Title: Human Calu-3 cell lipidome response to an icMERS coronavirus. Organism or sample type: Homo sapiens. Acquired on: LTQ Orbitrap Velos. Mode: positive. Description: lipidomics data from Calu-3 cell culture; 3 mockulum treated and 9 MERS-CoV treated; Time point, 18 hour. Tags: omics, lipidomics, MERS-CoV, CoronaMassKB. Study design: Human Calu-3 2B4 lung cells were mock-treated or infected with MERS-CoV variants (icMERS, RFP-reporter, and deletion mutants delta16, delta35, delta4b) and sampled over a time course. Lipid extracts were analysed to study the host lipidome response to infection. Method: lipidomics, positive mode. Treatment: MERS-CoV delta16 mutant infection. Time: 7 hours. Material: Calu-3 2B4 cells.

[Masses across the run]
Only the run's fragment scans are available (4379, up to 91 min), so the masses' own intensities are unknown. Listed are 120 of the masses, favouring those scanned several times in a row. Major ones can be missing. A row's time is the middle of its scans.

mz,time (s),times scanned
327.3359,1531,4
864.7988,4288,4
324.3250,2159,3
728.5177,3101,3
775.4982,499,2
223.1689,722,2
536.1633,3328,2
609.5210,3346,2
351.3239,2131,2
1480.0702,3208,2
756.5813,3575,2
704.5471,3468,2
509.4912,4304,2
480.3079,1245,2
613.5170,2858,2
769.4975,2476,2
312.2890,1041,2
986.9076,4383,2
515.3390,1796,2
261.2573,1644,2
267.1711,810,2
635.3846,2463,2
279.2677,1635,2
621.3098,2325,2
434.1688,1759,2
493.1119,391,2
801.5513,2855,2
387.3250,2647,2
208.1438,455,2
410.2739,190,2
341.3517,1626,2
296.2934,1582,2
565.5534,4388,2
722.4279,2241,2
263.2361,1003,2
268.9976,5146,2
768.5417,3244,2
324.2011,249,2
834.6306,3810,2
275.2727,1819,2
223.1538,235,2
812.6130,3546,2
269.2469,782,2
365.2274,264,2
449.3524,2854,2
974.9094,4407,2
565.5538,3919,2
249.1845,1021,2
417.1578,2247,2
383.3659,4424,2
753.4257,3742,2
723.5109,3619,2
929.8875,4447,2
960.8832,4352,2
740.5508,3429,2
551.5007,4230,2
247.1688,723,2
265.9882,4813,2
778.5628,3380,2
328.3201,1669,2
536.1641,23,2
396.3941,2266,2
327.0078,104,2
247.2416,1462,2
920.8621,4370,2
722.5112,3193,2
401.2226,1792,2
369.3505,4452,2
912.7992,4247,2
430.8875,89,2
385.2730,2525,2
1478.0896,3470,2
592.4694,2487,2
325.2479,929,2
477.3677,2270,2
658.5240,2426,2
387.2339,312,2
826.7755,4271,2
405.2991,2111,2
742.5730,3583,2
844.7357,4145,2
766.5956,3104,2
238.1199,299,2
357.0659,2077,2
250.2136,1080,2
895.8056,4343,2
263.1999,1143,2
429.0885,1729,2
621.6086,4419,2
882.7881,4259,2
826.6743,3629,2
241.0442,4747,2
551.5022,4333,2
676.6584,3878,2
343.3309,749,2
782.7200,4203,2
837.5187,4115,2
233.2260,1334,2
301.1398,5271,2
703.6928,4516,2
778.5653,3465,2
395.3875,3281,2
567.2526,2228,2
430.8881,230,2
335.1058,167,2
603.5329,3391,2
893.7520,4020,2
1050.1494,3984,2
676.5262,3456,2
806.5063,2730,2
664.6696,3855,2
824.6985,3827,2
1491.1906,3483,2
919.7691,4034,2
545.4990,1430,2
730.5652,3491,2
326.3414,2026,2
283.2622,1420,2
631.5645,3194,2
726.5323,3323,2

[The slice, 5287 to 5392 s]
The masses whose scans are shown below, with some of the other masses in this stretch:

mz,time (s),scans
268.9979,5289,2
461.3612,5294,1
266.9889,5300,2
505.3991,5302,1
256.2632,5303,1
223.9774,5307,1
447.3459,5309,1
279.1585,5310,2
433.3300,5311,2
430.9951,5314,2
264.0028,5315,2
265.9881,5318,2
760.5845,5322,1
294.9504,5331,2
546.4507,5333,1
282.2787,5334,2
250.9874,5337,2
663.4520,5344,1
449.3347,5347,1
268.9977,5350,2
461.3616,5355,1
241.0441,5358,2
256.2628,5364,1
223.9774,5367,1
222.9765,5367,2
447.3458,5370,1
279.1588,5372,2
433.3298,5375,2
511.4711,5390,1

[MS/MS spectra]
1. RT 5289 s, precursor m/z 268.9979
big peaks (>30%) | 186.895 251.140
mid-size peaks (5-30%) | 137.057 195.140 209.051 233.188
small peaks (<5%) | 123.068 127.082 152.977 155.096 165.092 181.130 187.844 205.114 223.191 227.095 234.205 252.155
Reads as salt cluster ion (C6H9O6Na4+). This scan alone may not settle the call.

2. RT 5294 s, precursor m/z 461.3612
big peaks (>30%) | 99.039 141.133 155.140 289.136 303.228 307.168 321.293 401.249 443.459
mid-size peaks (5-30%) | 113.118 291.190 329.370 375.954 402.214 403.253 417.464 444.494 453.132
Tentative composition C29H49O4+. This scan alone may not settle the call. Much of the strong signal is not assigned to this ion.

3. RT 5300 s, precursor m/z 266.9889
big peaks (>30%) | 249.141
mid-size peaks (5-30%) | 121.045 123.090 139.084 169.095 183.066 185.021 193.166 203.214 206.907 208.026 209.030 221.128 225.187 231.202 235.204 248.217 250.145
Reads as inorganic or metal-containing ion. This scan alone may not settle the call.

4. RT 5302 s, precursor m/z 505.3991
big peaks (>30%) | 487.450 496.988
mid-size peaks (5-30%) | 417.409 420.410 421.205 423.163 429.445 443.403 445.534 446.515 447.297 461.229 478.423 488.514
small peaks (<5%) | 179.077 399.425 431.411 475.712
Tentative composition C30H53N2O4+. This scan alone may not settle the call. Much of the strong signal is not assigned to this ion.

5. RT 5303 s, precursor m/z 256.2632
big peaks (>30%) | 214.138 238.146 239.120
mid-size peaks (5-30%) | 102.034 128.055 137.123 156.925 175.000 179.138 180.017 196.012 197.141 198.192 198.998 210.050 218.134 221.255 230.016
Tentative composition C16H34NO+. This scan alone may not settle the call.

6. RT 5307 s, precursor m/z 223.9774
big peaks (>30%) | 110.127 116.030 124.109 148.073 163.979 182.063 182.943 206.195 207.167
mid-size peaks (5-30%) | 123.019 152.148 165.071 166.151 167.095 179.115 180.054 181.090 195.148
Unknown.

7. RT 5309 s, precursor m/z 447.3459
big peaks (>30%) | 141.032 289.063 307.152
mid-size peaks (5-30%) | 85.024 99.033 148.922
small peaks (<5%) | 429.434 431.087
Tentative composition C28H47O4+. This scan alone may not settle the call. Much of the strong signal is not assigned to this ion.

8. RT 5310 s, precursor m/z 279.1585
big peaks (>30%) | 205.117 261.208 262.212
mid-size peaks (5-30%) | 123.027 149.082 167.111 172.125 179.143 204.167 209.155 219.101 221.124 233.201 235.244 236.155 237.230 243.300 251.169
The ion is C16H23O4+. This scan alone may not settle the call. Much of the strong signal is not assigned to this ion.

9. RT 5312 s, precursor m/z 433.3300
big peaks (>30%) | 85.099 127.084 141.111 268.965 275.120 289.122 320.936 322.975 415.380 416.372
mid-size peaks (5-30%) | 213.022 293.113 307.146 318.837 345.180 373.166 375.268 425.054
Tentative composition C27H45O4+. This scan alone may not settle the call. Much of the strong signal is not assigned to this ion.

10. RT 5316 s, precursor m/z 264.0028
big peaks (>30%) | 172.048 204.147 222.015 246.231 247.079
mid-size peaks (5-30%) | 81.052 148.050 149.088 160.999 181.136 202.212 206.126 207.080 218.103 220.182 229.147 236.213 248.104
Tentative composition C4H12NO8P2+. This scan alone may not settle the call.

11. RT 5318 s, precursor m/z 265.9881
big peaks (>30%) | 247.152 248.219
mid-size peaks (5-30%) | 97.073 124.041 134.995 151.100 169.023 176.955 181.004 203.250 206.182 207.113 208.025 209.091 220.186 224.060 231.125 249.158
Reads as inorganic or metal-containing ion. This scan alone may not settle the call.

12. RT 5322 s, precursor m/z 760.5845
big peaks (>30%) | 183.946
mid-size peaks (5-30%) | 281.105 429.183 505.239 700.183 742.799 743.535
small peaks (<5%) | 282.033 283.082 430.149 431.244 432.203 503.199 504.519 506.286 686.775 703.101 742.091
The ion is C42H83NO8P+. This scan alone may not settle the call. Much of the strong signal is not assigned to this ion.

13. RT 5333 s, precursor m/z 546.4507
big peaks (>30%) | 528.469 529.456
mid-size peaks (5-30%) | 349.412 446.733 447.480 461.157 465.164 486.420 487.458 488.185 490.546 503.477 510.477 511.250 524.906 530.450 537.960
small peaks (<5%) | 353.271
Tentative composition C34H60NO4+. This scan alone may not settle the call. Much of the strong signal is not assigned to this ion.

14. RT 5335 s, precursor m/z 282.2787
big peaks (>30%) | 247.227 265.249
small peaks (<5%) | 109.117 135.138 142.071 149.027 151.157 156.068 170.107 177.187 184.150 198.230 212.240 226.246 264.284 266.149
Tentative composition C18H36NO+.

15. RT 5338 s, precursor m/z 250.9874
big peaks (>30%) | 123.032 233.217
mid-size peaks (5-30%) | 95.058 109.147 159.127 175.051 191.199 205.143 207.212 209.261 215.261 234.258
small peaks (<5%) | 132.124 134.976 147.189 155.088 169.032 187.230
Reads as inorganic or metal-containing ion. This scan alone may not settle the call.

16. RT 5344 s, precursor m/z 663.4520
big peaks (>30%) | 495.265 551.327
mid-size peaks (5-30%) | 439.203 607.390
[M+H]+ of C42H63O4P; best candidate, uncertain: Tris(2,4-di-tert-butylphenyl)phosphate, CC(C)(C)c1ccc(OP(=O)(Oc2ccc(C(C)(C)C)cc2C(C)(C)C)Oc2ccc(C(C)(C)C)cc2C(C)(C)C)c(C(C)(C)C)c1. Likely class: Organic phosphoric acids and derivatives.
Fragment ions: 607.390: C38H56O4P+ loss of C4H8; 551.327: C34H48O4P+ loss of C8H16; 495.265: C30H40O4P+ loss of C12H24; 439.203: C26H32O4P+
Candidates for C42H63O4P [M+H]+, with the chance of each: Tris(2,4-di-tert-butylphenyl)phosphate, CC(C)(C)c1ccc(OP(=O)(Oc2ccc(C(C)(C)C)cc2C(C)(C)C)Oc2ccc(C(C)(C)C)cc2C(C)(C)C)c(C(C)(C)C)c1, p=0.54; tris(3,5-ditert-butylphenyl) phosphate, CC(C)(C)c1cc(OP(=O)(Oc2cc(C(C)(C)C)cc(C(C)(C)C)c2)Oc2cc(C(C)(C)C)cc(C(C)(C)C)c2)cc(C(C)(C)C)c1, p=0.04; other, p=0.42

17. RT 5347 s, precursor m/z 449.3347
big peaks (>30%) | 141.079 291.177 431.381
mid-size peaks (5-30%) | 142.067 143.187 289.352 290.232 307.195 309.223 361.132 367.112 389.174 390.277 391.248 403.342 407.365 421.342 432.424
Tentative composition C26H45N2O4+. This scan alone may not settle the call.

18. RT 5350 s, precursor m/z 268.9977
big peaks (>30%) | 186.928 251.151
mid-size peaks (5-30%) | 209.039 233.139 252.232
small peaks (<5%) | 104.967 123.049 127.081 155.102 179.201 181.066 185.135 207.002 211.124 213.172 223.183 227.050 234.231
Reads as salt cluster ion (C6H9O6Na4+). This scan alone may not settle the call.

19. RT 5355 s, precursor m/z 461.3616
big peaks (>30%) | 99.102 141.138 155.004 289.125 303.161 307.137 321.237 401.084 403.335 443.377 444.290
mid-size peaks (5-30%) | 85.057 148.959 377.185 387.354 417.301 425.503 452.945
Tentative composition C29H49O4+. This scan alone may not settle the call. Much of the strong signal is not assigned to this ion.

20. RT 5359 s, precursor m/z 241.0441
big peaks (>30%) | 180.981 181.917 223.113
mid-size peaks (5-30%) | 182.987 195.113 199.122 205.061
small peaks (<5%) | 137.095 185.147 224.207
Reads as inorganic or metal-containing ion.

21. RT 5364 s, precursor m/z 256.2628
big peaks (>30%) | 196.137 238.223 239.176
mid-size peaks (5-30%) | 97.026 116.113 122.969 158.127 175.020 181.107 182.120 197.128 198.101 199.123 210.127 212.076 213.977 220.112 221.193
Tentative composition C16H34NO+.

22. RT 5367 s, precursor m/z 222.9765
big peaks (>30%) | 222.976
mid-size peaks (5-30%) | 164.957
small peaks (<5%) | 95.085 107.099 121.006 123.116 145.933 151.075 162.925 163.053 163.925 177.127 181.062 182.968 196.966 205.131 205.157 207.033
Reads as inorganic or metal-containing ion.

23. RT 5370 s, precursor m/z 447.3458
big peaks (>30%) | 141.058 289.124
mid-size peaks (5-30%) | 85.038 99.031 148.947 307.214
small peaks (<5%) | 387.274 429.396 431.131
Tentative composition C28H47O4+. This scan alone may not settle the call. Much of the strong signal is not assigned to this ion.

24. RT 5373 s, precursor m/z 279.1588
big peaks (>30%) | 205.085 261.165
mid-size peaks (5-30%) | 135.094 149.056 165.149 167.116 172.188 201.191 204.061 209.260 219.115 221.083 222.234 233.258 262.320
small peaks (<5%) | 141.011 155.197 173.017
The ion is C16H23O4+. This scan alone may not settle the call.

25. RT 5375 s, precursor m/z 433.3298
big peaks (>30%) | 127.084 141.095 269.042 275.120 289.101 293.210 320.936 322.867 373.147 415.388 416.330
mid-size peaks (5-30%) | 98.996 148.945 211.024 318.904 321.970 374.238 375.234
Tentative composition C27H45O4+. Much of the strong signal is not assigned to this ion.

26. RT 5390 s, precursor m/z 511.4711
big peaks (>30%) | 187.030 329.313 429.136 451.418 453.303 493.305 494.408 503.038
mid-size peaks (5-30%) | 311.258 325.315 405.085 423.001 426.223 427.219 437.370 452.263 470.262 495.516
Tentative composition C32H63O4+. Much of the strong signal is not assigned to this ion.

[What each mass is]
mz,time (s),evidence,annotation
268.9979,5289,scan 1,probably a salt cluster ion
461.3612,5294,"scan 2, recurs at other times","tentatively C29H49O4+ (the spectrum may be mixed) (perhaps background, or a peak's tail)"
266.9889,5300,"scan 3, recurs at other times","probably an inorganic or metal-containing ion (perhaps background, or a peak's tail)"
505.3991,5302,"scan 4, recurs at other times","tentatively C30H53N2O4+ (the spectrum may be mixed) (perhaps background, or a peak's tail)"
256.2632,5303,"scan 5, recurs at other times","tentatively C16H34NO+ (perhaps background, or a peak's tail)"
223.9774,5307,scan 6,unknown
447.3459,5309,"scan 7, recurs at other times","tentatively C28H47O4+ (the spectrum may be mixed) (perhaps background, or a peak's tail)"
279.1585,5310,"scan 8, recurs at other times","probably C16H23O4+ (the spectrum may be mixed) (perhaps background, or a peak's tail)"
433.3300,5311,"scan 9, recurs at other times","tentatively C27H45O4+ (the spectrum may be mixed) (perhaps background, or a peak's tail)"
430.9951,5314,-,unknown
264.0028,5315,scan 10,tentatively C4H12NO8P2+
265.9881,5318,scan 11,probably an inorganic or metal-containing ion
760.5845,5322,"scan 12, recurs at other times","probably C42H83NO8P+ (the spectrum may be mixed) (perhaps background, or a peak's tail)"
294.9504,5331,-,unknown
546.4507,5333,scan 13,tentatively C34H60NO4+ (the spectrum may be mixed)
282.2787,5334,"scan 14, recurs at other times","tentatively C18H36NO+ (perhaps background, or a peak's tail)"
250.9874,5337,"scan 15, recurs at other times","probably an inorganic or metal-containing ion (perhaps background, or a peak's tail)"
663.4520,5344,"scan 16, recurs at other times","tentatively Tris(2,4-di-tert-butylphenyl)phosphate, C42H63O4P [M+H]+, usually a lab contaminant (perhaps background, or a peak's tail)"
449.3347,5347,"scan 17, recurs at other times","tentatively C26H45N2O4+ (perhaps background, or a peak's tail)"
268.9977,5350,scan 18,probably a salt cluster ion
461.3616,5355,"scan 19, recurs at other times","tentatively C29H49O4+ (the spectrum may be mixed) (perhaps background, or a peak's tail)"
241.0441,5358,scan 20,probably an inorganic or metal-containing ion
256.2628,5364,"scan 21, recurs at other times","tentatively C16H34NO+ (perhaps background, or a peak's tail)"
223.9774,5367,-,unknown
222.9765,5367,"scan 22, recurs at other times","probably an inorganic or metal-containing ion (perhaps background, or a peak's tail)"
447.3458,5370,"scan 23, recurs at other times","tentatively C28H47O4+ (the spectrum may be mixed) (perhaps background, or a peak's tail)"
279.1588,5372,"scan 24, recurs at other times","probably C16H23O4+ (perhaps background, or a peak's tail)"
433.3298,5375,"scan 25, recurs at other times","tentatively C27H45O4+ (the spectrum may be mixed) (perhaps background, or a peak's tail)"
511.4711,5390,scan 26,tentatively C32H63O4+ (the spectrum may be mixed)